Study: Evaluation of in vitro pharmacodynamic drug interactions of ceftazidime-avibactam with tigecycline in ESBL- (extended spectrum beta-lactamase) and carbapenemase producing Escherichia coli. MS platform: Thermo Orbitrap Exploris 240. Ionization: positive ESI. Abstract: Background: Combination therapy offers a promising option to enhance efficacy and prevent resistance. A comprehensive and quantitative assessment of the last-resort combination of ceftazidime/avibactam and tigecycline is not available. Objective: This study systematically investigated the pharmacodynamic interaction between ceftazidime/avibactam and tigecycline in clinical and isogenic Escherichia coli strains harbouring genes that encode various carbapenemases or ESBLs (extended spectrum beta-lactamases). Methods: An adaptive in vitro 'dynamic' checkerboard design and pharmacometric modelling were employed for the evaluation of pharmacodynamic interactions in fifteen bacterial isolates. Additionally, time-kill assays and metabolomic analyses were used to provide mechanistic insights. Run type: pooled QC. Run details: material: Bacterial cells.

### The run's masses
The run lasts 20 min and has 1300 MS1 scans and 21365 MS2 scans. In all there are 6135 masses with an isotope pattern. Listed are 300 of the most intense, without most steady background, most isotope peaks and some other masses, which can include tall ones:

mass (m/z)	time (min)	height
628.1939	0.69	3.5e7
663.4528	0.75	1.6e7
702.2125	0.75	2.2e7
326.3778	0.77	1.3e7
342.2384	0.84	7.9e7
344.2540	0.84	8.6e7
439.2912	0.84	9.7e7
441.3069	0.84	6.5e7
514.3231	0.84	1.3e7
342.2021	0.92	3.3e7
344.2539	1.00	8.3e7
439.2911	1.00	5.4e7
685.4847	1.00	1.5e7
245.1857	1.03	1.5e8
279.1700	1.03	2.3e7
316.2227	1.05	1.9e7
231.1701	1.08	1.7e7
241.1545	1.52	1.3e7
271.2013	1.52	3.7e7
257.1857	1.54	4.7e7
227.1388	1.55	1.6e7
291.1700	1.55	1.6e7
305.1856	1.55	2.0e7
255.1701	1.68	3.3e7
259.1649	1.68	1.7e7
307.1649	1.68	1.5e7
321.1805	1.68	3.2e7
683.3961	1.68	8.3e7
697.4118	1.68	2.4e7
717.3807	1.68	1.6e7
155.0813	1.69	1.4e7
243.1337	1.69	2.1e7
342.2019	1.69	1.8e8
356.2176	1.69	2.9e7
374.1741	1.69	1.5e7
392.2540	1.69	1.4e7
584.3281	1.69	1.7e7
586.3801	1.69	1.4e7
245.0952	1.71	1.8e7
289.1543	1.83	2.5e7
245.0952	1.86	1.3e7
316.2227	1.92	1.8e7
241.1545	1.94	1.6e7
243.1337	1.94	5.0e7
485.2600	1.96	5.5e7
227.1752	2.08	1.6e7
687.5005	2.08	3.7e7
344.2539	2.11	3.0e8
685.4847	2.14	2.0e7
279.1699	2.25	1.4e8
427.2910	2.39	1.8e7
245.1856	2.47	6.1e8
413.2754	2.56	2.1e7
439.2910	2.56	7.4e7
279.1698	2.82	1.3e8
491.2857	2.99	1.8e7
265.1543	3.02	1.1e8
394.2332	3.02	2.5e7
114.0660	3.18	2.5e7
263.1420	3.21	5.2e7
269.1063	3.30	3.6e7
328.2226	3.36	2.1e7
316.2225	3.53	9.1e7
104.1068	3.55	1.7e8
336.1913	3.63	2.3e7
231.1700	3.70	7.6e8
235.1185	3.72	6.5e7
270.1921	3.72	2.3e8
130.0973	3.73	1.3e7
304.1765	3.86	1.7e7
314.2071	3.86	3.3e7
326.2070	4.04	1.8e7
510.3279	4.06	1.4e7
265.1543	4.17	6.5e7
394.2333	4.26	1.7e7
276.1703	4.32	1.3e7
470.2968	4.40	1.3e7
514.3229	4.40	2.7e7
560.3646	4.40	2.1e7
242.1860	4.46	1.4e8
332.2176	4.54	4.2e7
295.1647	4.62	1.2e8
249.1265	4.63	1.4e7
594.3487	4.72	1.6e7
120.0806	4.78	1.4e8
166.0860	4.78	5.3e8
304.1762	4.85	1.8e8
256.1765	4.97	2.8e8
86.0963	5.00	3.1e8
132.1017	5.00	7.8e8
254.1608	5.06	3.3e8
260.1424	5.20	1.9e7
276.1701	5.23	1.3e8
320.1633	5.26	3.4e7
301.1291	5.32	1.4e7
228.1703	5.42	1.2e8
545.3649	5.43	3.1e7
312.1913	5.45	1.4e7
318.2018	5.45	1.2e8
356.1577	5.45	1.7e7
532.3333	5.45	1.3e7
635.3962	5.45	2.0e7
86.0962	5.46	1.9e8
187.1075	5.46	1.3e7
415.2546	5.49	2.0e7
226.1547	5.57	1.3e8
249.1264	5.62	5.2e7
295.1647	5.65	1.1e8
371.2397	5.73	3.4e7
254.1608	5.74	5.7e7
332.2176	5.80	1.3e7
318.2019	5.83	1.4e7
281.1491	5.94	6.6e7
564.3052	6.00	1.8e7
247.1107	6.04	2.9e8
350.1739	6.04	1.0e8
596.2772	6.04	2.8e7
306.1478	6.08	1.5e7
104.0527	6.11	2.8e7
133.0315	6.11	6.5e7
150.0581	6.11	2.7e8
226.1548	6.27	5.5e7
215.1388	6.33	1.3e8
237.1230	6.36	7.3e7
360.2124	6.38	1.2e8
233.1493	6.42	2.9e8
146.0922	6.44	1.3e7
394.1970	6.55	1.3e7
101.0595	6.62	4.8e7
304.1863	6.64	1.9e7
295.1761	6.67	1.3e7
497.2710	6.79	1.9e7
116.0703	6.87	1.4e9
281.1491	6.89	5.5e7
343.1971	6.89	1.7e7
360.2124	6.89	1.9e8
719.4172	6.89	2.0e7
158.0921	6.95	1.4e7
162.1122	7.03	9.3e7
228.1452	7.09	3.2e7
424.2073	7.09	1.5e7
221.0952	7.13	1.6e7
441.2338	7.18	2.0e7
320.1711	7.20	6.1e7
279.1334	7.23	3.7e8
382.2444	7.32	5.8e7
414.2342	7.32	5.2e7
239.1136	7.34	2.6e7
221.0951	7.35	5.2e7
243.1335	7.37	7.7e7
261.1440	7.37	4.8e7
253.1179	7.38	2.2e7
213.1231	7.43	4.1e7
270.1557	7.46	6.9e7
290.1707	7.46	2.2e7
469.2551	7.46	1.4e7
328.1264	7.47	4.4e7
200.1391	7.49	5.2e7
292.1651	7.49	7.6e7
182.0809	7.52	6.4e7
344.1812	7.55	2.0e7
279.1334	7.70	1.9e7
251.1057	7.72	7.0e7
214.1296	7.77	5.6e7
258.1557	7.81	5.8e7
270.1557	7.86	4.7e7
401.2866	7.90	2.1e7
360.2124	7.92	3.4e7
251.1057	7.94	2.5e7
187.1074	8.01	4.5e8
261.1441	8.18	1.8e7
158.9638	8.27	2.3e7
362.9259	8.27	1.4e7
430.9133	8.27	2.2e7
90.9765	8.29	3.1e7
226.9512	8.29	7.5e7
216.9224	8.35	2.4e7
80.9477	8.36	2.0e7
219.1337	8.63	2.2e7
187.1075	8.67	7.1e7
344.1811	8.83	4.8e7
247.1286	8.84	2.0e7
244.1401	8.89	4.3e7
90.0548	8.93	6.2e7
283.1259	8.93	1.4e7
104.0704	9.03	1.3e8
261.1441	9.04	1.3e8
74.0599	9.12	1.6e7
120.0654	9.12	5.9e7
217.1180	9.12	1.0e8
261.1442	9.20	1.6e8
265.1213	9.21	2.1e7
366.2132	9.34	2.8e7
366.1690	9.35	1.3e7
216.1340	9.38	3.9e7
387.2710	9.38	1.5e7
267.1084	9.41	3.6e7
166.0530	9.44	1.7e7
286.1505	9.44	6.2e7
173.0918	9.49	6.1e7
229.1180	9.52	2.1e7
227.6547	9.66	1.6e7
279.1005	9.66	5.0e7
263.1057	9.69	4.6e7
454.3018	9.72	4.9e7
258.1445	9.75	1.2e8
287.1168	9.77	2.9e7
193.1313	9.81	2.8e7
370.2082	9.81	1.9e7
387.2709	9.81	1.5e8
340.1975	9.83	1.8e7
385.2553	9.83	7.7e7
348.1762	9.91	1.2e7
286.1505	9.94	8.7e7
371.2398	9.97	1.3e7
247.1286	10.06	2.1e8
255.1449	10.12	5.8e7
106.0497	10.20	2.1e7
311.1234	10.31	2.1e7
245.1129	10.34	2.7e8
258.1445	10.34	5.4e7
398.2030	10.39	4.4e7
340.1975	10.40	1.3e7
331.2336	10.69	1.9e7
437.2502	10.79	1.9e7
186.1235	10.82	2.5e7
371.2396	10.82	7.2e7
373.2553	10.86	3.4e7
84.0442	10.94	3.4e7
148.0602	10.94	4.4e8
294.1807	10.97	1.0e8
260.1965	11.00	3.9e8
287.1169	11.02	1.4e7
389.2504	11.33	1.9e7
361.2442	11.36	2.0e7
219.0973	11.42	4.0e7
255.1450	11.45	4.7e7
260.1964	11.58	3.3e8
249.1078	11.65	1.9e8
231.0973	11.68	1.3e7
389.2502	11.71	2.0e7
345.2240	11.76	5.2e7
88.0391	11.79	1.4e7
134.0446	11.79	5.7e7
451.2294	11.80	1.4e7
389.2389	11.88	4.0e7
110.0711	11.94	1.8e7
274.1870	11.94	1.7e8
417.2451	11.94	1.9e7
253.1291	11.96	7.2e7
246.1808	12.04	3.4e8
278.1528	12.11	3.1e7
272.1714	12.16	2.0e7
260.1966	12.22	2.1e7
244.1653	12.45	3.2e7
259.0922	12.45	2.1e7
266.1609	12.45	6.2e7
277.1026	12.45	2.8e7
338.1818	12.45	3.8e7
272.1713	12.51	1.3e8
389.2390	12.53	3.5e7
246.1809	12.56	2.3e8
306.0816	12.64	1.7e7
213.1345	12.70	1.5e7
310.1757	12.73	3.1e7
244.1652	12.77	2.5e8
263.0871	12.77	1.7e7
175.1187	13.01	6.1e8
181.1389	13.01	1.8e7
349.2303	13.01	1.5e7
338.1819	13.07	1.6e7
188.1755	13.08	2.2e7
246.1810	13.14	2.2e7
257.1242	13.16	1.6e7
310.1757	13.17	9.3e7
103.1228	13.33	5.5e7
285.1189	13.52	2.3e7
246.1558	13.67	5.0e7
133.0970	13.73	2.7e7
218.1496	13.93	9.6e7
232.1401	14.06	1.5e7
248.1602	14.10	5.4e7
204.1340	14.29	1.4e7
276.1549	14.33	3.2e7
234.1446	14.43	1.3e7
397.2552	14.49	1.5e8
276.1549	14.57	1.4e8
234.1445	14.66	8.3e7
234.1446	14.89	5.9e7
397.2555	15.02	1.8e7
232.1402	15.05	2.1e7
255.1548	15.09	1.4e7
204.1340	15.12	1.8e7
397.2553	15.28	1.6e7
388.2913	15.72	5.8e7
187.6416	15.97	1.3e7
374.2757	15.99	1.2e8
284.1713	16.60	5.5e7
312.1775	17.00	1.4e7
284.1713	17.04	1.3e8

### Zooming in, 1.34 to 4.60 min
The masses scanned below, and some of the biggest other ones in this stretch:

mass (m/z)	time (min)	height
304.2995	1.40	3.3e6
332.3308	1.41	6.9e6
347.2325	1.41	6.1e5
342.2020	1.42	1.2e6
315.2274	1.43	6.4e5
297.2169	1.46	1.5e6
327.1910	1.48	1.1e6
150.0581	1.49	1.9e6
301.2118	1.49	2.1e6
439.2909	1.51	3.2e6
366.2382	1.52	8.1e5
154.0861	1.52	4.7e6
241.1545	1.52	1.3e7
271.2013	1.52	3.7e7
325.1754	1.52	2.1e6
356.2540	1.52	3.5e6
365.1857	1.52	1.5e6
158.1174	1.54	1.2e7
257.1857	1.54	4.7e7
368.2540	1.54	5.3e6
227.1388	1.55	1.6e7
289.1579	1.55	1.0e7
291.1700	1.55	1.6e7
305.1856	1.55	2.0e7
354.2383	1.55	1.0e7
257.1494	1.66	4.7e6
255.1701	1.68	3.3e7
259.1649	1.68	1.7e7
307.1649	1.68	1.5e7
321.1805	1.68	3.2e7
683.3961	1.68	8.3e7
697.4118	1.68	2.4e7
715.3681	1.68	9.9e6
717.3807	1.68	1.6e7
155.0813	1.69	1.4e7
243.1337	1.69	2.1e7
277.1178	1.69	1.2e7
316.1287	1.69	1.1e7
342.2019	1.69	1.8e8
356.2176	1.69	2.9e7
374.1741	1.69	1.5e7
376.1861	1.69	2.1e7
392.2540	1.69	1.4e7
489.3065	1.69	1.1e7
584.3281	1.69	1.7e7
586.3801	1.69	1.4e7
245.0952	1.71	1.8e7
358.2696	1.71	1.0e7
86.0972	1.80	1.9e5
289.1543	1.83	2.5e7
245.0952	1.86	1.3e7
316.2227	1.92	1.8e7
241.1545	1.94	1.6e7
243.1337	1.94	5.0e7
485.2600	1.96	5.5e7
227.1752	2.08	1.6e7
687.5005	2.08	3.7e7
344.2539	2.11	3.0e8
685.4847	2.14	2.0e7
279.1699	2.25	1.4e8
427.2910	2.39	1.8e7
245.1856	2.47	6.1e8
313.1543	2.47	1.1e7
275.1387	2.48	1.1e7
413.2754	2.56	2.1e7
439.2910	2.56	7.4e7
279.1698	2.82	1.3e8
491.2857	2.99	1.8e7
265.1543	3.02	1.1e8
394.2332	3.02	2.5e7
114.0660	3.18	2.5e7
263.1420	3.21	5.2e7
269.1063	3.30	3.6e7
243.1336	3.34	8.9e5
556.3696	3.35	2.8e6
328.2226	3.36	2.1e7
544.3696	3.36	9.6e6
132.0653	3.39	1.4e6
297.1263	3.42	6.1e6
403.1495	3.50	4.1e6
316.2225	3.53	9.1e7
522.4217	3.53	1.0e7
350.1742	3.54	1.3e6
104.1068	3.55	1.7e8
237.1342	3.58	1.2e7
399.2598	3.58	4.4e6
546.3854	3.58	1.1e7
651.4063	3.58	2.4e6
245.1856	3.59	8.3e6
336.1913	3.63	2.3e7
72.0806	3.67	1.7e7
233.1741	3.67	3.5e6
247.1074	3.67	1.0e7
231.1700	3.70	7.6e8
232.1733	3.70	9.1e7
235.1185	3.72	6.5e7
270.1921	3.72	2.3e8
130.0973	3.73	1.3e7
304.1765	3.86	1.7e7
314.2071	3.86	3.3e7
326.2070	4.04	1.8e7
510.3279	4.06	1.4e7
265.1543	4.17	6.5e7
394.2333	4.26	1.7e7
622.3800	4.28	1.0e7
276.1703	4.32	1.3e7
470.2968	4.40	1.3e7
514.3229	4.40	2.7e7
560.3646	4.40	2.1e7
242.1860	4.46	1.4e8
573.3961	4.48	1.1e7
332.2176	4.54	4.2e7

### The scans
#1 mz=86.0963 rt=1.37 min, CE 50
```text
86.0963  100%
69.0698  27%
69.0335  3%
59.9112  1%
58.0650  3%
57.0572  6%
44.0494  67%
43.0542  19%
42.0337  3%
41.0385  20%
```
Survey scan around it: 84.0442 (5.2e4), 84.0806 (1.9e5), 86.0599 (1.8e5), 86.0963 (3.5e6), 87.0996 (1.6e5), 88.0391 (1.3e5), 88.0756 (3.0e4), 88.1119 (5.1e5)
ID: The ion is C5H12N+. May be an in-source fragment. Confidence 1.00.
Peak assignments: 41.0385 = C3H5+ (loss of C2H7N); 42.0337 = C2H4N+ (loss of C3H8); 43.0542 = C3H7+ (loss of C2H5N); 44.0494 = C2H6N+ (loss of C3H6); 58.0650 = C3H8N+ (loss of C2H4); 69.0698 = C5H9+ (loss of NH3); 86.0963 = C5H12N+ (precursor)

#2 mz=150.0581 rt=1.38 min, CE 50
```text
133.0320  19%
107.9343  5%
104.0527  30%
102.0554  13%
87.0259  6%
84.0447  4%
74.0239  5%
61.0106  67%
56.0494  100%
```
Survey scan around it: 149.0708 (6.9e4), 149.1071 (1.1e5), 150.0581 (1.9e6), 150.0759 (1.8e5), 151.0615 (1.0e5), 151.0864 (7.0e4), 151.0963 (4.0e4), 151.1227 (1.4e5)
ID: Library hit: Methionine; C5H11NO2S; [M+H]+; CSCCC(N)C(=O)O. (Carboxylic acids and derivatives).
Peak assignments: 56.0494 = C3H6N+ (loss of C2H6O2S); 61.0106 = C2H5S+ (loss of C3H7NO2); 74.0239 = C2H4NO2+ (loss of C3H8S); 84.0447 = C4H6NO+; 87.0259 = C4H7S+ (loss of CH5NO2); 102.0554 = C4H8NO2+ (loss of CH4S); 104.0527 = C4H10NS+ (loss of CH2O2); 133.0320 = C5H9O2S+ (loss of NH3)

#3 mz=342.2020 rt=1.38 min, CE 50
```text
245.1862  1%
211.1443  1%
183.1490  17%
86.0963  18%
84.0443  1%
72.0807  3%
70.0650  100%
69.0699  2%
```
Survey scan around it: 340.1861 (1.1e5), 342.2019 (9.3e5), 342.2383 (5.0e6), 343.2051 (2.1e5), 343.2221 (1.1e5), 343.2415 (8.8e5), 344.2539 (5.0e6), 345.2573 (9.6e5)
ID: C16H28N3O5+; most likely C16H27N3O5 as [M+H]+. No structure assigned. Confidence 0.98.
Peak assignments: 70.0650 = C4H8N+; 86.0963 = C5H12N+; 183.1490 = C10H19N2O+

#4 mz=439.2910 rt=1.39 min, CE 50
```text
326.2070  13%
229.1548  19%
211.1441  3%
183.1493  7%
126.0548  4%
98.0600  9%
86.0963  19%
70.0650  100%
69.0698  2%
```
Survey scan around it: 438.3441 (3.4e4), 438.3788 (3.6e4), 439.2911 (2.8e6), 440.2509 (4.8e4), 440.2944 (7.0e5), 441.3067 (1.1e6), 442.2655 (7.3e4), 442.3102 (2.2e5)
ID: C22H39N4O5+; most likely C22H38N4O5 as [M+H]+. No structure assigned. Confidence 0.99. Class: Polypeptides.
Candidates for C22H38N4O5 [M+H]+, with the chance of each: CC(C)CC(N)C(=O)N1CCCC1C(=O)N1CCCC1C(=O)NC(CC(C)C)C(=O)O: 4%; CCC(C)C(NC(=O)C1CCCN1C(=O)C1CCCN1C(=O)C(N)CC(C)C)C(=O)O (in silico): 4%; CCC(C)C(N)C(=O)N1CCCC1C(=O)N1CCCC1C(=O)NC(C(=O)O)C(C)CC (in silico): 3%; CCC(C)C(N)C(=O)N1CCCC1C(=O)N1CCCC1C(=O)NC(CC(C)C)C(=O)O (in silico): 3%; not listed: 86%
Peak assignments: 70.0650 = C4H8N+; 86.0963 = C5H12N+; 98.0600 = C5H8NO+; 183.1493 = C10H19N2O+; 229.1548 = C11H21N2O3+; 326.2070 = C16H28N3O4+

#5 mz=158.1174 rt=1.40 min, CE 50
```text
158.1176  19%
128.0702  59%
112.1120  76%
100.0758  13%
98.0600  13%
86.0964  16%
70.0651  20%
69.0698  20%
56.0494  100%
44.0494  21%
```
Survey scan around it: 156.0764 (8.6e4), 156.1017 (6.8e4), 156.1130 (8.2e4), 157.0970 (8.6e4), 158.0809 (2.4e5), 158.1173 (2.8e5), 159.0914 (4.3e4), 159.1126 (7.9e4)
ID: The ion is C8H16NO2+. Confidence 1.00.
Peak assignments: 44.0494 = C2H6N+; 56.0494 = C3H6N+; 69.0698 = C5H9+ (loss of C3H7NO2); 70.0651 = C4H8N+ (loss of C4H8O2); 86.0964 = C5H12N+ (loss of C3H4O2); 98.0600 = C5H8NO+ (loss of C3H8O); 100.0758 = C5H10NO+ (loss of C3H6O); 112.1120 = C7H14N+ (loss of CH2O2); 128.0702 = C6H10NO2+ (loss of C2H6); 158.1176 = C8H16NO2+ (precursor)

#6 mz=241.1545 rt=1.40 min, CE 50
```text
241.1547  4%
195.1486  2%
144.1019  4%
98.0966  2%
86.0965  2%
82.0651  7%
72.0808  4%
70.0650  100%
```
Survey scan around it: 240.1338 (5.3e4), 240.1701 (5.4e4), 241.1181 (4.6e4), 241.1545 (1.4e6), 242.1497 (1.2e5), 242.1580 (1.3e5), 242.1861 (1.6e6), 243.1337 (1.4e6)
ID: C12H21N2O3+; most likely C12H20N2O3 as [M+H]+. No structure assigned. Confidence 0.74. Class: Carboxylic acids and derivatives.
Candidates for C12H20N2O3 [M+H]+, with the chance of each: O=C(NC1(C(=O)O)CCCCC1)C1CCCN1: 41%; not listed: 59%
Peak assignments: 70.0650 = C4H8N+; 72.0808 = C4H10N+; 82.0651 = C5H8N+; 241.1547 = C12H21N2O3+ (precursor)

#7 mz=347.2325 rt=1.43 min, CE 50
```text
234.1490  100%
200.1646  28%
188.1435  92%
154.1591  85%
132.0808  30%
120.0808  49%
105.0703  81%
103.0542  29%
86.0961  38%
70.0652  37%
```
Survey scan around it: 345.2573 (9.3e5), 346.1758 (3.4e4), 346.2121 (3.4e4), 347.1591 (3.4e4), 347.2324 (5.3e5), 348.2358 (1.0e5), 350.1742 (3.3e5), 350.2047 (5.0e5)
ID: The ion is C20H31N2O3+. Confidence 0.96. Class: Carboxylic acids and derivatives.
Peak assignments: 70.0652 = C4H8N+; 86.0961 = C5H12N+; 103.0542 = C8H7+; 105.0703 = C8H9+; 120.0808 = C8H10N+; 132.0808 = C9H10N+; 154.1591 = C10H20N+; 188.1435 = C13H18N+; 200.1646 = C11H22NO2+; 234.1490 = C14H20NO2+

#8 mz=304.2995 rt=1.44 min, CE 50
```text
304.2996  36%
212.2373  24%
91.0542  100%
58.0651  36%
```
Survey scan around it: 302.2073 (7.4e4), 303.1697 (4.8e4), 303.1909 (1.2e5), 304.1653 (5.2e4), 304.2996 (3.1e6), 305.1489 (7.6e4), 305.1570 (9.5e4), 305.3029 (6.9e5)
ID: Benzododecinium, CCCCCCCCCCCC[N+](C)(C)Cc1ccccc1 or a close isomer (C21H38N, [M]+). Confidence 0.97. Class: Benzene and substituted derivatives.
Peak assignments: 58.0651 = C3H8N+; 91.0542 = C7H7+; 212.2373 = C14H30N+ (loss of C7H8); 304.2996 = C21H38N+ (precursor)

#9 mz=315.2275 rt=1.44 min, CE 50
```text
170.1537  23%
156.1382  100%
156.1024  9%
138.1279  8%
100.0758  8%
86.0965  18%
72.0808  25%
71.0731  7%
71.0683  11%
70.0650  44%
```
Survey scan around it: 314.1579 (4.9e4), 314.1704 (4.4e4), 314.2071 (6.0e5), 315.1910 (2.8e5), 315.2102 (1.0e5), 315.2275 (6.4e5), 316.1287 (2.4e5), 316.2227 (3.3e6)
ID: C16H31N2O4+; most likely C16H30N2O4 as [M+H]+. No structure assigned. Confidence 0.95. Class: Carboxylic acids and derivatives.
Peak assignments: 70.0650 = C4H8N+; 72.0808 = C4H10N+; 86.0965 = C5H12N+; 100.0758 = C5H10NO+; 138.1279 = C9H16N+; 156.1024 = C8H14NO2+; 156.1382 = C9H18NO+; 170.1537 = C10H20NO+

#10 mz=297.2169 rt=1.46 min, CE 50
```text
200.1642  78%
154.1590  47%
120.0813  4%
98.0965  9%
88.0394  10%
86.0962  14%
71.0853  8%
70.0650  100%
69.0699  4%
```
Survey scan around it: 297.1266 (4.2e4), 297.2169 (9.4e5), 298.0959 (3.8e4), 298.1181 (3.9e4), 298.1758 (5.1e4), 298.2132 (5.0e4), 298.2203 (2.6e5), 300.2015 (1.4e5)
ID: The ion is C16H29N2O3+. Confidence 0.97. Class: Carboxylic acids and derivatives.
Peak assignments: 69.0699 = C5H9+; 70.0650 = C4H8N+; 71.0853 = C5H11+; 86.0962 = C5H12N+; 88.0394 = C3H6NO2+; 98.0965 = C6H12N+; 120.0813 = C8H10N+; 154.1590 = C10H20N+; 200.1642 = C11H22NO2+ (loss of C5H7NO)

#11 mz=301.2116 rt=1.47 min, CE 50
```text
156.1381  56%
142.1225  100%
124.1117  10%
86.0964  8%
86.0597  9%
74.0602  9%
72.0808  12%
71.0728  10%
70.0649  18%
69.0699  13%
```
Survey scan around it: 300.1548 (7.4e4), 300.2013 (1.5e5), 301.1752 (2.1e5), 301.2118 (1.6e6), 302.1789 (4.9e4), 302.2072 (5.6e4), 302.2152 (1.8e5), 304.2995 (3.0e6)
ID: C15H29N2O4+; most likely C15H28N2O4 as [M+H]+. No structure assigned. Confidence 0.98. Class: Carboxylic acids and derivatives.
Peak assignments: 69.0699 = C5H9+; 70.0649 = C4H8N+; 72.0808 = C4H10N+; 74.0602 = C3H8NO+; 86.0597 = C4H8NO+; 86.0964 = C5H12N+; 124.1117 = C8H14N+; 142.1225 = C8H16NO+; 156.1381 = C9H18NO+

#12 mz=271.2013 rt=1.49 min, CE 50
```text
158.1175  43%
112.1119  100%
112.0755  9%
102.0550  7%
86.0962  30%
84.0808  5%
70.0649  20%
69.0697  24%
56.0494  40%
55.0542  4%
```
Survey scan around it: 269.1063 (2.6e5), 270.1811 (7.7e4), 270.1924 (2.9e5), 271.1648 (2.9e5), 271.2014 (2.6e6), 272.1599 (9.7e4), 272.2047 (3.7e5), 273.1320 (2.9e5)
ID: C14H27N2O3+; most likely C14H26N2O3 as [M+H]+. No structure assigned. Confidence 0.84. Class: Carboxylic acids and derivatives.
Peak assignments: 56.0494 = C3H6N+; 69.0697 = C5H9+; 70.0649 = C4H8N+; 84.0808 = C5H10N+; 86.0962 = C5H12N+; 102.0550 = C4H8NO2+; 112.0755 = C6H10NO+; 112.1119 = C7H14N+; 158.1175 = C8H16NO2+

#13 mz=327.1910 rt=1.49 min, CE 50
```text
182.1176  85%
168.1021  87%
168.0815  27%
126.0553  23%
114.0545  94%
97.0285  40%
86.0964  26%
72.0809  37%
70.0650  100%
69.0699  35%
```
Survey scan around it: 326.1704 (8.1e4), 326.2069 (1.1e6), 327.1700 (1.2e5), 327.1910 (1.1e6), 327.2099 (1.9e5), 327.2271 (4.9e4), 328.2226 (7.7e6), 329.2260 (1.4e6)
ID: Best ion formula, uncertain: C16H27N2O5+. Confidence 0.65.
Peak assignments: 69.0699 = C5H9+; 70.0650 = C4H8N+; 72.0809 = C4H10N+; 86.0964 = C5H12N+; 97.0285 = C5H5O2+; 114.0545 = C5H8NO2+; 126.0553 = C6H8NO2+; 168.0815 = C12H10N+; 168.1021 = C9H14NO2+; 182.1176 = C10H16NO2+

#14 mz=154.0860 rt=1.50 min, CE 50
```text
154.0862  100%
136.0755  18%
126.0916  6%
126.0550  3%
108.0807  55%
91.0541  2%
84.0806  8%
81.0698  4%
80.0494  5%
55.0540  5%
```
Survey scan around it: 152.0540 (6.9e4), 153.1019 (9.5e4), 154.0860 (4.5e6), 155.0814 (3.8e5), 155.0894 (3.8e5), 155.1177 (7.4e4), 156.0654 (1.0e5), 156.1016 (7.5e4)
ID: The ion is C8H12NO2+. Confidence 1.00.
Candidates for C8H11NO2 [M+H]+, with the chance of each: 3-pyrrolidin-1-yl-2H-furan-5-one, O=C1C=C(N2CCCC2)CO1: 12%; not listed: 88%
Peak assignments: 55.0540 = C4H7+ (loss of C4H5NO2); 80.0494 = C5H6N+ (loss of C3H6O2); 81.0698 = C6H9+ (loss of C2H3NO2); 84.0806 = C5H10N+ (loss of C3H2O2); 91.0541 = C7H7+ (loss of CH5NO2); 108.0807 = C7H10N+ (loss of CH2O2); 126.0550 = C6H8NO2+ (loss of C2H4); 126.0916 = C7H12NO+ (loss of CO); 136.0755 = C8H10NO+ (loss of H2O); 154.0862 = C8H12NO2+ (precursor)

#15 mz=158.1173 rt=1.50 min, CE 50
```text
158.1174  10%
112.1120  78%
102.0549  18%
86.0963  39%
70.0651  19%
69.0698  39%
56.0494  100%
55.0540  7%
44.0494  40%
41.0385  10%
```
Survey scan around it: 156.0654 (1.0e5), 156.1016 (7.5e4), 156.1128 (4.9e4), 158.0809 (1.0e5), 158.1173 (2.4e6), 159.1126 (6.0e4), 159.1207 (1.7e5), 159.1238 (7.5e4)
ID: Comes out with scan 12, which has this ion among its fragments, so it may be a piece broken off in the ion source. From this scan alone: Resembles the [M+H]+ spectrum of Azepane-2-carboxylic acid (O=C(O)C1CCCCCN1, m/z 144.1019); the precursor differs by +CH2. That gives C8H15NO2 ([M+H]+). Suggests one more CH2 (methylated form or homolog). The formula is firmer than the structure.
Peak assignments: 41.0385 = C3H5+; 44.0494 = C2H6N+; 55.0540 = C4H7+; 56.0494 = C3H6N+; 69.0698 = C5H9+ (loss of C3H7NO2); 70.0651 = C4H8N+ (loss of C4H8O2); 112.1120 = C7H14N+ (loss of CH2O2); 158.1174 = C8H16NO2+ (precursor)

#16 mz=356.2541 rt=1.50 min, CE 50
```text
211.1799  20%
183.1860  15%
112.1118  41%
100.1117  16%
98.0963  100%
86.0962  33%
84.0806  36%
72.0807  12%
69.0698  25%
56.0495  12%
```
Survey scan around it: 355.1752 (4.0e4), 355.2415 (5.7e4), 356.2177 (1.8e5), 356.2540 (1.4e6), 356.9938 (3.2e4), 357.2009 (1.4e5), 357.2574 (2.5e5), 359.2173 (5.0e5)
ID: C18H34N3O4+; most likely C18H33N3O4 as [M+H]+. No structure assigned. Confidence 0.87. Class: Carboxylic acids and derivatives.
Peak assignments: 56.0495 = C3H6N+; 69.0698 = C5H9+; 72.0807 = C4H10N+; 84.0806 = C5H10N+; 86.0962 = C5H12N+; 98.0963 = C6H12N+; 100.1117 = C6H14N+; 112.1118 = C7H14N+; 183.1860 = C11H23N2+; 211.1799 = C12H23N2O+

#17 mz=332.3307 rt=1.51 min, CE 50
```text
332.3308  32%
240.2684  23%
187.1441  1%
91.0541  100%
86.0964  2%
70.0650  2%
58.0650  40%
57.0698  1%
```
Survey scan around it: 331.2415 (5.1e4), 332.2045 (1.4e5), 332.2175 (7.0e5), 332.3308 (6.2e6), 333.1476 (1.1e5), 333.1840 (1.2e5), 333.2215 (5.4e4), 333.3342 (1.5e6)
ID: The ion is C23H42N+. Confidence 1.00. Class: Benzene and substituted derivatives.
Peak assignments: 58.0650 = C3H8N+; 91.0541 = C7H7+; 240.2684 = C16H34N+ (loss of C7H8); 332.3308 = C23H42N+ (precursor)

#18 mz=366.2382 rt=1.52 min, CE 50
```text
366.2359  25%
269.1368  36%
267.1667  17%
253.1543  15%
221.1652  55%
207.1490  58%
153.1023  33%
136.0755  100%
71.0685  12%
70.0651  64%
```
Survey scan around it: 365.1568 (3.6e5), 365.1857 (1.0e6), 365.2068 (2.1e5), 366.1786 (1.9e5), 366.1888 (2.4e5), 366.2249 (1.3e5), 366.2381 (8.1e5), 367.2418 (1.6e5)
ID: The ion is C19H32N3O4+. Another ion of the same compound would help confirm this. Confidence 0.93.
Peak assignments: 70.0651 = C4H8N+; 136.0755 = C8H10NO+; 153.1023 = C8H13N2O+; 207.1490 = C12H19N2O+; 221.1652 = C13H21N2O+; 253.1543 = C13H21N2O3+; 269.1368 = C12H19N3O4+•; 366.2359 = C19H32N3O4+ (precursor)

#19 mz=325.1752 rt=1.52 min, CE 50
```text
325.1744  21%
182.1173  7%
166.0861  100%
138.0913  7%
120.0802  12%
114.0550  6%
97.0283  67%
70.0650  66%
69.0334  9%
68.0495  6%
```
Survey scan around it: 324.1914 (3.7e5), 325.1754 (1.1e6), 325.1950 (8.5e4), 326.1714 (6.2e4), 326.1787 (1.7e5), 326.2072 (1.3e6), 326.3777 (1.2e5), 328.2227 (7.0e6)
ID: The ion is C16H25N2O5+. Confidence 0.95.
Peak assignments: 68.0495 = C4H6N+; 69.0334 = C4H5O+; 70.0650 = C4H8N+; 97.0283 = C5H5O2+; 114.0550 = C5H8NO2+; 120.0802 = C8H10N+; 138.0913 = C8H12NO+; 166.0861 = C9H12NO2+; 182.1173 = C10H16NO2+; 325.1744 = C16H25N2O5+ (precursor)

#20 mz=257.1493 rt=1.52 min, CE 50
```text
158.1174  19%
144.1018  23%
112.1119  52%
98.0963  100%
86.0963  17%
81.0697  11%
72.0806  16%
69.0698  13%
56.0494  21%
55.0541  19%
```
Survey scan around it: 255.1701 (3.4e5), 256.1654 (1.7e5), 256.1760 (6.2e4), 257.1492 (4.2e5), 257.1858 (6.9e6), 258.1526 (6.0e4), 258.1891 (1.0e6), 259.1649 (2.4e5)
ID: The ion is C12H21N2O4+. Confidence 0.97.
Peak assignments: 55.0541 = C4H7+; 56.0494 = C3H6N+; 69.0698 = C5H9+; 72.0806 = C4H10N+; 81.0697 = C6H9+; 86.0963 = C5H12N+; 98.0963 = C6H12N+; 112.1119 = C7H14N+; 144.1018 = C7H14NO2+; 158.1174 = C8H16NO2+ (loss of C4H5NO2)

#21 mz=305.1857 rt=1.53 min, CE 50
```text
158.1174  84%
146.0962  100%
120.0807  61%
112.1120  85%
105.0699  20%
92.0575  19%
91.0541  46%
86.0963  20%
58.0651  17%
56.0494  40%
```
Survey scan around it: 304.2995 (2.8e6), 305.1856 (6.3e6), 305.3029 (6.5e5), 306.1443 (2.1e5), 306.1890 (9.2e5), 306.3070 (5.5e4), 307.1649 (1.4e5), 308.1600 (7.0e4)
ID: Best ion formula, uncertain: C17H25N2O3+. Confidence 0.78. Class: Carboxylic acids and derivatives.
Candidates, with the chance of each: Ethylaminobenzylmethylcarbonyl group, CCCCC(C(=O)O)N1CCNC(Cc2ccccc2)C1=O as [M+H]+: 22%; CC(C)CC(NCCNC(Cc1ccccc1)C(=O)O)C(=O)O as [M+H-H2O]+ (in silico): 4%; not listed: 74%
Peak assignments: 56.0494 = C3H6N+; 58.0651 = C3H8N+; 86.0963 = C5H12N+; 91.0541 = C7H7+; 105.0699 = C8H9+; 112.1120 = C7H14N+; 120.0807 = C8H10N+; 146.0962 = C10H12N+; 158.1174 = C8H16NO2+

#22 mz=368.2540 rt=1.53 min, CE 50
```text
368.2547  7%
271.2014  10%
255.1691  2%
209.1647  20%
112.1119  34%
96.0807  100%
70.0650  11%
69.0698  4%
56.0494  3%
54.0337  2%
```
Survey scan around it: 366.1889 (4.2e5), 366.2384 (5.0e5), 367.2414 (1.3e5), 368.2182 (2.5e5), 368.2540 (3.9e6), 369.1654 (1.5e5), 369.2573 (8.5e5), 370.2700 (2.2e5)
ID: C19H34N3O4+; most likely C19H33N3O4 as [M+H]+. No structure assigned. Confidence 0.92. Class: Carboxylic acids and derivatives.
Peak assignments: 70.0650 = C4H8N+; 96.0807 = C6H10N+; 112.1119 = C7H14N+; 209.1647 = C12H21N2O+; 271.2014 = C14H27N2O3+ (loss of C5H7NO); 368.2547 = C19H34N3O4+ (precursor)

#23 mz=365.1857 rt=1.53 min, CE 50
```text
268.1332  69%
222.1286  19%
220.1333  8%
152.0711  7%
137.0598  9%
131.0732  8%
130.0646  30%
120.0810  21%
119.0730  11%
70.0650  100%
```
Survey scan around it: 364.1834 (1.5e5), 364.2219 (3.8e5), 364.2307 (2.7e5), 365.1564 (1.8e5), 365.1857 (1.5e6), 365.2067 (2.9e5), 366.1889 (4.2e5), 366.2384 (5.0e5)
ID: C22H25N2O3+; most likely C22H24N2O3 as [M+H]+. No structure assigned. Confidence 0.76. Class: Carboxylic acids and derivatives.
Peak assignments: 70.0650 = C4H8N+; 119.0730 = C8H9N+•; 120.0810 = C8H10N+; 130.0646 = C9H8N+; 137.0598 = C8H9O2+; 152.0711 = C8H10NO2+; 220.1333 = C13H18NO2+; 268.1332 = C17H18NO2+ (loss of C5H7NO)

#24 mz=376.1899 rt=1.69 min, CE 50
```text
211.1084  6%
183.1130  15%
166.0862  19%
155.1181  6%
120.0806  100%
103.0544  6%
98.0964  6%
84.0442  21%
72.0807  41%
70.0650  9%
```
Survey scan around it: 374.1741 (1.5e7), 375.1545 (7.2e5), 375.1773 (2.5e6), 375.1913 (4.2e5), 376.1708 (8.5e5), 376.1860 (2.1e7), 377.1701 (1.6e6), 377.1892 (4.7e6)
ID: By mass alone: 166.0862 C9H12NO2+, 155.1181 C8H15N2O+, 120.0806 C8H10N+, 103.0544 C8H7+, 98.0964 C6H12N+, 84.0442 C4H6NO+, 72.0807 C4H10N+, 70.0650 C4H8N+. Possible markers: 120.0806 (phenylalanine immonium), 84.0442 (glutamate or glutamine fragment). Ranked ion formulas (unconfirmed): C16H30N3O5S+ 0.33.

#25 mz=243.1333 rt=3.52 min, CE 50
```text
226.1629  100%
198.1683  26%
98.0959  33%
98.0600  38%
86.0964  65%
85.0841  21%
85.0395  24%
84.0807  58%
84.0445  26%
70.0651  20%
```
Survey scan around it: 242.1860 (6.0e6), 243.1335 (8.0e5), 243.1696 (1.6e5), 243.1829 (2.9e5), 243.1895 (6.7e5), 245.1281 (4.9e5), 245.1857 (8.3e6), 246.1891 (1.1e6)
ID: C11H19N2O4+; most likely C11H18N2O4 as [M+H]+. No structure assigned. Confidence 0.74. Class: Carboxylic acids and derivatives. The spectrum may be mixed.
Peak assignments: 70.0651 = C4H8N+; 84.0445 = C4H6NO+; 84.0807 = C5H10N+; 85.0395 = C3H5N2O+; 86.0964 = C5H12N+; 98.0600 = C5H8NO+; 98.0959 = C6H12N+

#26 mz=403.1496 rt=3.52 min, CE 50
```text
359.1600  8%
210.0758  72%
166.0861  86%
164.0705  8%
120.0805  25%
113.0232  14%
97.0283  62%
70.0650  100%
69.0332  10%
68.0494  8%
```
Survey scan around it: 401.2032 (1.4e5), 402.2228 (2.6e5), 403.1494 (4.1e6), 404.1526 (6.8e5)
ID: Best ion formula, uncertain: C20H23N2O7+. Confidence 0.74. Class: Carboxylic acids and derivatives.
Peak assignments: 68.0494 = C4H6N+; 69.0332 = C4H5O+; 70.0650 = C4H8N+; 97.0283 = C5H5O2+; 113.0232 = C5H5O3+; 120.0805 = C8H10N+; 164.0705 = C9H10NO2+; 166.0861 = C9H12NO2+; 210.0758 = C10H12NO4+; 359.1600 = C19H23N2O5+ (loss of CO2)

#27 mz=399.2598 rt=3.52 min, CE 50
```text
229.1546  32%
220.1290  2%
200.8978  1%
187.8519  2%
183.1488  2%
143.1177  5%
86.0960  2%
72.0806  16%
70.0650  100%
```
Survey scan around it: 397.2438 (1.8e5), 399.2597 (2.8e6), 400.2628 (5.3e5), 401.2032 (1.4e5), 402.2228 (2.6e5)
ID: Tentatively CCC(C)C(NC(=O)C1CCCN1C(=O)C(NC(=O)C(C)N)C(C)C)C(=O)O or a related isomer (C19H34N4O5, [M+H]+). Confidence 0.52.
Candidates for C19H34N4O5 [M+H]+, with the chance of each: CCC(C)C(NC(=O)C1CCCN1C(=O)C(NC(=O)C(C)N)C(C)C)C(=O)O: 30%; CC(C)CC(NC(=O)C1CCCN1C(=O)C(NC(=O)C(C)N)C(C)C)C(=O)O (in silico): 3%; not listed: 67%
Peak assignments: 70.0650 = C4H8N+; 72.0806 = C4H10N+; 143.1177 = C7H15N2O+; 229.1546 = C11H21N2O3+

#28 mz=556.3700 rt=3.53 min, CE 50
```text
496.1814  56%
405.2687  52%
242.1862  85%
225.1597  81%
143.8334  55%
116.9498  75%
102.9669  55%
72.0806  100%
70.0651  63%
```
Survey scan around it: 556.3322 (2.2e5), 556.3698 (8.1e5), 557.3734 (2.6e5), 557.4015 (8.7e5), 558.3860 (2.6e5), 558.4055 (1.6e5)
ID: Best ion formula, uncertain: C27H50N5O7+. A better scan would help confirm this. Confidence 0.69.
Peak assignments: 70.0651 = C4H8N+; 72.0806 = C4H10N+; 225.1597 = C12H21N2O2+; 242.1862 = C12H24N3O2+

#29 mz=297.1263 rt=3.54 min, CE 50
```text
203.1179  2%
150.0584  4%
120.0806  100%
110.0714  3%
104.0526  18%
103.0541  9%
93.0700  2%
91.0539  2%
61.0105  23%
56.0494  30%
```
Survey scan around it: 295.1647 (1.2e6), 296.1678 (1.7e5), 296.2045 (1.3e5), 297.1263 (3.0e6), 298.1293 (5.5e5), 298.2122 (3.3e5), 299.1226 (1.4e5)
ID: Likely H-Phe-Met-OH, CSCCC(NC(=O)C(N)Cc1ccccc1)C(=O)O or a close isomer (C14H20N2O3S, [M+H]+). Confidence 0.84. Class: Carboxylic acids and derivatives.
Peak assignments: 56.0494 = C3H6N+; 61.0105 = C2H5S+; 103.0541 = C8H7+; 104.0526 = C4H10NS+; 120.0806 = C8H10N+; 150.0584 = C5H12NO2S+

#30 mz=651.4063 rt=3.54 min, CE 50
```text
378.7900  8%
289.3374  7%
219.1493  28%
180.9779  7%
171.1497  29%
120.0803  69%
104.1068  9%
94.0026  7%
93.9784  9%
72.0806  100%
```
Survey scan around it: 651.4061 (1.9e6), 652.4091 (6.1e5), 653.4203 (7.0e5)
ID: C32H55N6O8+; most likely C16H27N3O4 as [2M+H]+. No structure assigned. Another ion of the same compound would help confirm this. Confidence 0.79.
Peak assignments: 72.0806 = C4H10N+; 94.0026 = C3N3O+; 104.1068 = C5H14NO+; 120.0803 = C8H10N+; 171.1497 = C9H19N2O+; 219.1493 = C13H19N2O+

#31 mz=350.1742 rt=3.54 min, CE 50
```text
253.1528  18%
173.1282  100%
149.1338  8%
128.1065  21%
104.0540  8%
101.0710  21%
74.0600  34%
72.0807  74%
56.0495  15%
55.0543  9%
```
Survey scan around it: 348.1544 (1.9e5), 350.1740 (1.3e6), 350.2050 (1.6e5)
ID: Tentatively Thr-Val-Met, CSCCC(NC(=O)C(NC(=O)C(N)C(C)O)C(C)C)C(=O)O or a related isomer (C14H27N3O5S, [M+H]+). Confidence 0.66. Class: Carboxylic acids and derivatives.
Peak assignments: 55.0543 = C4H7+; 56.0495 = C3H6N+; 72.0807 = C4H10N+; 74.0600 = C3H8NO+; 101.0710 = C4H9N2O+; 128.1065 = C7H14NO+; 173.1282 = C8H17N2O2+

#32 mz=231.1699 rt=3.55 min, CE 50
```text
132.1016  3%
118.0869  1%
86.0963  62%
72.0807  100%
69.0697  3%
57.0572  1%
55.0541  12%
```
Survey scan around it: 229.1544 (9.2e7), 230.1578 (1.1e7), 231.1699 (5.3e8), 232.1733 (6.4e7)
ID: Tentatively ValylIsoleucine, CCC(C)C(NC(=O)C(N)C(C)C)C(=O)O or a related isomer (C11H22N2O3, [M+H]+). Confidence 0.55. Class: Carboxylic acids and derivatives.
Peak assignments: 55.0541 = C4H7+; 72.0807 = C4H10N+; 86.0963 = C5H12N+

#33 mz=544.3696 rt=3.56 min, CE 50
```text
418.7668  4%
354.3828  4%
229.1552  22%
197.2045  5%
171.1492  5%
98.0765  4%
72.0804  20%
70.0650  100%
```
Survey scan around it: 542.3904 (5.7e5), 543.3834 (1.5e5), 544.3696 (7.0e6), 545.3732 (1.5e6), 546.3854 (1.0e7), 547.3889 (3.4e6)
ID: By mass alone: 171.1492 C9H19N2O+, 72.0804 C4H10N+, 70.0650 C4H8N+. Possible markers: 70.0650 (proline immonium).

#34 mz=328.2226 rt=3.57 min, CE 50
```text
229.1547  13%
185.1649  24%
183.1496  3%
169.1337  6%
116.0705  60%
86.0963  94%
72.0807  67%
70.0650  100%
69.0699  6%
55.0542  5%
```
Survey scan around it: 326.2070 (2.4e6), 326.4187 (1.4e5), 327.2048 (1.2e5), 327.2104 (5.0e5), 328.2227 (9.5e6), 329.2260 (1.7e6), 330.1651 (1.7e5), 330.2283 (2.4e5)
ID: C16H30N3O4+; most likely C16H29N3O4 as [M+H]+. No structure assigned. Confidence 0.98. Class: Carboxylic acids and derivatives.
Candidates for C16H29N3O4 [M+H]+, with the chance of each: Ile-Val-Pro, CCC(C)C(N)C(=O)NC(C(=O)N1CCCC1C(=O)O)C(C)C: 14%; Leu-Val-Pro, CC(C)CC(N)C(=O)NC(C(=O)N1CCCC1C(=O)O)C(C)C: 6%; Val-Ile-Pro, CCC(C)C(NC(=O)C(N)C(C)C)C(=O)N1CCCC1C(=O)O: 6%; not listed: 74%
Peak assignments: 55.0542 = C4H7+; 69.0699 = C5H9+; 70.0650 = C4H8N+; 72.0807 = C4H10N+; 86.0963 = C5H12N+; 116.0705 = C5H10NO2+; 169.1337 = C9H17N2O+; 185.1649 = C10H21N2O+; 229.1547 = C11H21N2O3+ (loss of C5H9NO)

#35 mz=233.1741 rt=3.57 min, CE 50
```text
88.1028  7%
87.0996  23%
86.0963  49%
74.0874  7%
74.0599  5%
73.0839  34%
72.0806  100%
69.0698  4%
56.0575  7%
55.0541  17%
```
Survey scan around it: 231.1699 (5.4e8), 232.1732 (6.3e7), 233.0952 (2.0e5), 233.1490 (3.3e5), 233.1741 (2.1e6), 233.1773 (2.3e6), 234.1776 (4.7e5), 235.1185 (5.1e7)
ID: By mass alone: 86.0963 C5H12N+, 72.0806 C4H10N+, 55.0541 C4H7+. Possible markers: 86.0963 (leucine or isoleucine immonium). The spectrum may be mixed.

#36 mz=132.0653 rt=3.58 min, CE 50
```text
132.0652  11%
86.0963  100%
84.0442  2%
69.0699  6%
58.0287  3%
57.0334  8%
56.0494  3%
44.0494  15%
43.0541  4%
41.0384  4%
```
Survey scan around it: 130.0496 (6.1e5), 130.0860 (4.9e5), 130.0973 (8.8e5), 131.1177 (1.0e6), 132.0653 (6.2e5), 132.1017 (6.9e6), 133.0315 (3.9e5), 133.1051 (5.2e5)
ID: The ion is C5H10NO3+. Some main peaks are unassigned, so the spectrum may be mixed. The spectrum may be mixed.

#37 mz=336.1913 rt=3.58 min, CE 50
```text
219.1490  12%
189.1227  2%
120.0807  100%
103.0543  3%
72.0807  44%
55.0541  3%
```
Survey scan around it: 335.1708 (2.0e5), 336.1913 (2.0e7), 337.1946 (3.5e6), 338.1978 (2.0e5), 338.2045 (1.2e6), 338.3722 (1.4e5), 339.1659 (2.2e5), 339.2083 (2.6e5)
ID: C17H26N3O4+; most likely C17H25N3O4 as [M+H]+. No structure assigned. Confidence 1.00.
Peak assignments: 72.0807 = C4H10N+; 120.0807 = C8H10N+; 219.1490 = C13H19N2O+

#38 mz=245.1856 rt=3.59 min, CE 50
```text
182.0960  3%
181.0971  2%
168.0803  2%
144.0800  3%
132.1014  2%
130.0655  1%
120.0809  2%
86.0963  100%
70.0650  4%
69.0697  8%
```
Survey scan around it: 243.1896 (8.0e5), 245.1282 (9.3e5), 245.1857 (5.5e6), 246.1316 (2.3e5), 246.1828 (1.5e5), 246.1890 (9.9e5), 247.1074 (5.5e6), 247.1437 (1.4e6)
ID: Tentatively H-Leu-Ile-OH, CCC(C)C(NC(=O)C(N)CC(C)C)C(=O)O or a related isomer (C12H24N2O3, [M+H]+). Confidence 0.57. Class: Carboxylic acids and derivatives.
Peak assignments: 69.0697 = C5H9+; 70.0650 = C4H8N+; 86.0963 = C5H12N+

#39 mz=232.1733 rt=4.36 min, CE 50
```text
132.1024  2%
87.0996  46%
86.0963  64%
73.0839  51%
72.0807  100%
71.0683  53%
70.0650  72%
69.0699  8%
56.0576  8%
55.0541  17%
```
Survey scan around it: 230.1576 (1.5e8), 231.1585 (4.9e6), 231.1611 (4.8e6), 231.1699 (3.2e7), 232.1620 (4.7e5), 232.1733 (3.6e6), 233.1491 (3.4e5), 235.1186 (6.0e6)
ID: Tentatively ValylIsoleucine, CCC(C)C(NC(=O)C(N)C(C)C)C(=O)O or a related isomer (C11H22N2O3, [M+H]+). Confidence 0.51. Class: Carboxylic acids and derivatives. The selected precursor is its M+1 isotope peak.

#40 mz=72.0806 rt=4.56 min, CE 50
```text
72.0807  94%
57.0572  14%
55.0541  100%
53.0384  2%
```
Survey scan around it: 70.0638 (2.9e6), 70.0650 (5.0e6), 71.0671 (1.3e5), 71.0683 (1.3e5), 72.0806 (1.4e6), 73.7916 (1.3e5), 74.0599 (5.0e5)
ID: The ion is C4H10N+. May be an in-source fragment. Confidence 1.00.
Peak assignments: 55.0541 = C4H7+ (loss of NH3); 72.0807 = C4H10N+ (precursor)

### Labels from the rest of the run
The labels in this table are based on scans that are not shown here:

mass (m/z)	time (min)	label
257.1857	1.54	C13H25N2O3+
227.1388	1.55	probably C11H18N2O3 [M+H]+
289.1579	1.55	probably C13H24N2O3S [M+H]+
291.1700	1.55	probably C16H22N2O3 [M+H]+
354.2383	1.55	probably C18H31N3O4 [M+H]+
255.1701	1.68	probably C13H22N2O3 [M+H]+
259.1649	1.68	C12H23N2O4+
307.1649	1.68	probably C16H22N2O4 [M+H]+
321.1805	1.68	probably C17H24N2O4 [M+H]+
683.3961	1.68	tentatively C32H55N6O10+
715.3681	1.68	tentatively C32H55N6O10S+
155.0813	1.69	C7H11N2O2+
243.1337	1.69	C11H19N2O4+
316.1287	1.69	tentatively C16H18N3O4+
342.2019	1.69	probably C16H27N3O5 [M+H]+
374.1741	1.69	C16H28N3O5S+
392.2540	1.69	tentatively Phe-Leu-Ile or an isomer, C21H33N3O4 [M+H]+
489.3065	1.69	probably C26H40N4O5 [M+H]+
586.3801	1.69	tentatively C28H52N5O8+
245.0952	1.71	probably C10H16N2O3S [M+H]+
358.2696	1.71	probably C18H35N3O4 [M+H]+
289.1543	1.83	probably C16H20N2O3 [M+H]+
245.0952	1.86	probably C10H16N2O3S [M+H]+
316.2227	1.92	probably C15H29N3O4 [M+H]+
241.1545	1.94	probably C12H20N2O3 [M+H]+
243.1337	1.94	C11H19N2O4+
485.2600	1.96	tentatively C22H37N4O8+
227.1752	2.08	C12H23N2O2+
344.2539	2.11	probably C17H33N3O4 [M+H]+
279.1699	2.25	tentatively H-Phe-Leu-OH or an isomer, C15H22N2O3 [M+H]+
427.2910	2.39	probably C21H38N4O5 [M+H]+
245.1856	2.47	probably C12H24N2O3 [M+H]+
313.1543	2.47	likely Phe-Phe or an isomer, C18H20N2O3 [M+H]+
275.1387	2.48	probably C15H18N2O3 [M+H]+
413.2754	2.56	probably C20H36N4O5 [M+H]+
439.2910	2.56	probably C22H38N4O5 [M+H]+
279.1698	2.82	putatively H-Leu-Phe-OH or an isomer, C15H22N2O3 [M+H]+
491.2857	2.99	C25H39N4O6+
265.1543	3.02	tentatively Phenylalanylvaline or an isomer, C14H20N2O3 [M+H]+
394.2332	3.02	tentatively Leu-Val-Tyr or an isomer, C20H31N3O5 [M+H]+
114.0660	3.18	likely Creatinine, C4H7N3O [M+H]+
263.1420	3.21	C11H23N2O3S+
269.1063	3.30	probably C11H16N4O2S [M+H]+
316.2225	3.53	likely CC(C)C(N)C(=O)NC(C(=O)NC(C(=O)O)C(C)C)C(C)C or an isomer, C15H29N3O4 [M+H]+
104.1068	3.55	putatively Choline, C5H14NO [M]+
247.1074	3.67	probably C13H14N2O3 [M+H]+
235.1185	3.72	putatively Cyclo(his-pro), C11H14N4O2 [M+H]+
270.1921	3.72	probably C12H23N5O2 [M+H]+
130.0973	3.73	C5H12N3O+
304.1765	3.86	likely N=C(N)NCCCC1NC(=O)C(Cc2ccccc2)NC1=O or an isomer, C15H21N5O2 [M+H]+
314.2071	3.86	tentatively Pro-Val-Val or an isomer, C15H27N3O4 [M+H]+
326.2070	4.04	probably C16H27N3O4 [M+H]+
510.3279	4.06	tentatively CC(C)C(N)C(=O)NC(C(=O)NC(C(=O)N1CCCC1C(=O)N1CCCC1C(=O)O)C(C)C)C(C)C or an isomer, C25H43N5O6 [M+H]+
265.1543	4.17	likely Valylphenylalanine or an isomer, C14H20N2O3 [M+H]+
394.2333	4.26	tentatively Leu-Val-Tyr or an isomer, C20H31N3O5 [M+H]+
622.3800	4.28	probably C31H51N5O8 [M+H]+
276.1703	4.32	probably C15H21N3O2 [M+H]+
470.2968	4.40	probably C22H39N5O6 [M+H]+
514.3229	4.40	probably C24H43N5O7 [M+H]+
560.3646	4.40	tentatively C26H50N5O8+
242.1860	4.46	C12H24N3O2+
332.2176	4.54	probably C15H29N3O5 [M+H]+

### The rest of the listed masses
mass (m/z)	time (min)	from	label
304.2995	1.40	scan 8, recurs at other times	Benzododecinium or an isomer, C21H38N [M]+, usually a lab contaminant (perhaps background, or a peak's tail)
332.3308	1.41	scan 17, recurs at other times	C23H42N+ (perhaps background, or a peak's tail)
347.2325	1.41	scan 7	C20H31N2O3+
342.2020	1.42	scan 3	probably C16H27N3O5 [M+H]+
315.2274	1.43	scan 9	probably C16H30N2O4 [M+H]+
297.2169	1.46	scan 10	C16H29N2O3+
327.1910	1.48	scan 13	tentatively C16H27N2O5+
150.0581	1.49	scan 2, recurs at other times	putatively Methionine, C5H11NO2S [M+H]+ (perhaps background, or a peak's tail)
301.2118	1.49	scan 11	probably C15H28N2O4 [M+H]+
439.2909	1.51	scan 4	probably C22H38N4O5 [M+H]+
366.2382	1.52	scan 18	probably C19H32N3O4+
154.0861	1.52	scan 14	C8H12NO2+
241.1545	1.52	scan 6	probably C12H20N2O3 [M+H]+
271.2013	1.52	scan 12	probably C14H26N2O3 [M+H]+
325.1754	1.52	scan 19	C16H25N2O5+
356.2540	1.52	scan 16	probably C18H33N3O4 [M+H]+
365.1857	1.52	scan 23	probably C22H24N2O3 [M+H]+
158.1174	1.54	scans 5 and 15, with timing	C8H16NO2+, probably an in-source fragment of the molecule that gives 271.2013 (C14H26N2O3)
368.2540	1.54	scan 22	probably C19H33N3O4 [M+H]+
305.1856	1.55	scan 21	tentatively C17H25N2O3+
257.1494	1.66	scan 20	C12H21N2O4+
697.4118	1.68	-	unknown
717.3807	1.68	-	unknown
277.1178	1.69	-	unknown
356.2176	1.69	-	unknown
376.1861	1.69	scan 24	unknown
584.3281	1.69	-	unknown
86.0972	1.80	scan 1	C5H12N+
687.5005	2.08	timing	probably [2M+H]+ of the molecule that gives 344.2539 (C17H33N3O4)
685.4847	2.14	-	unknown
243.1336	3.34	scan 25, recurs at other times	probably C11H18N2O4 [M+H]+ (the spectrum may be mixed) (perhaps background, or a peak's tail)
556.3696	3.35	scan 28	tentatively C27H50N5O7+
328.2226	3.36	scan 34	probably C16H29N3O4 [M+H]+
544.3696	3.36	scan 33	unknown
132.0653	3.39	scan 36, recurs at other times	probably C5H10NO3+ (the spectrum may be mixed) (perhaps background, or a peak's tail)
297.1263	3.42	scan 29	likely H-Phe-Met-OH or an isomer, C14H20N2O3S [M+H]+
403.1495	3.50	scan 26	tentatively C20H23N2O7+
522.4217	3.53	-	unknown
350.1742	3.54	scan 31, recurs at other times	tentatively Thr-Val-Met or an isomer, C14H27N3O5S [M+H]+ (perhaps background, or a peak's tail)
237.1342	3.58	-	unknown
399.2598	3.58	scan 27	tentatively CCC(C)C(NC(=O)C1CCCN1C(=O)C(NC(=O)C(C)N)C(C)C)C(=O)O or an isomer, C19H34N4O5 [M+H]+
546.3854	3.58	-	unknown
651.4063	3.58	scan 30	probably C16H27N3O4 [2M+H]+
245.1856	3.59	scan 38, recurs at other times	tentatively H-Leu-Ile-OH or an isomer, C12H24N2O3 [M+H]+ (perhaps background, or a peak's tail)
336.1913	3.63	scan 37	probably C17H25N3O4 [M+H]+
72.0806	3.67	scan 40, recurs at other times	C4H10N+ (perhaps background, or a peak's tail)
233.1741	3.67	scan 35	unknown
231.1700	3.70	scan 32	tentatively ValylIsoleucine or an isomer, C11H22N2O3 [M+H]+
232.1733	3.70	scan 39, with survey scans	probably an isotope peak of 231.1700
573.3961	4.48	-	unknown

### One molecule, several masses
- At 1.52 min, 2 masses probably come from one molecule, C14H26N2O3: 271.2013 [M+H]+ and 158.1174 fragment.
- At 2.11 min, 2 masses probably come from one molecule, C17H33N3O4: 344.2539 [M+H]+ and 687.5005 [2M+H]+.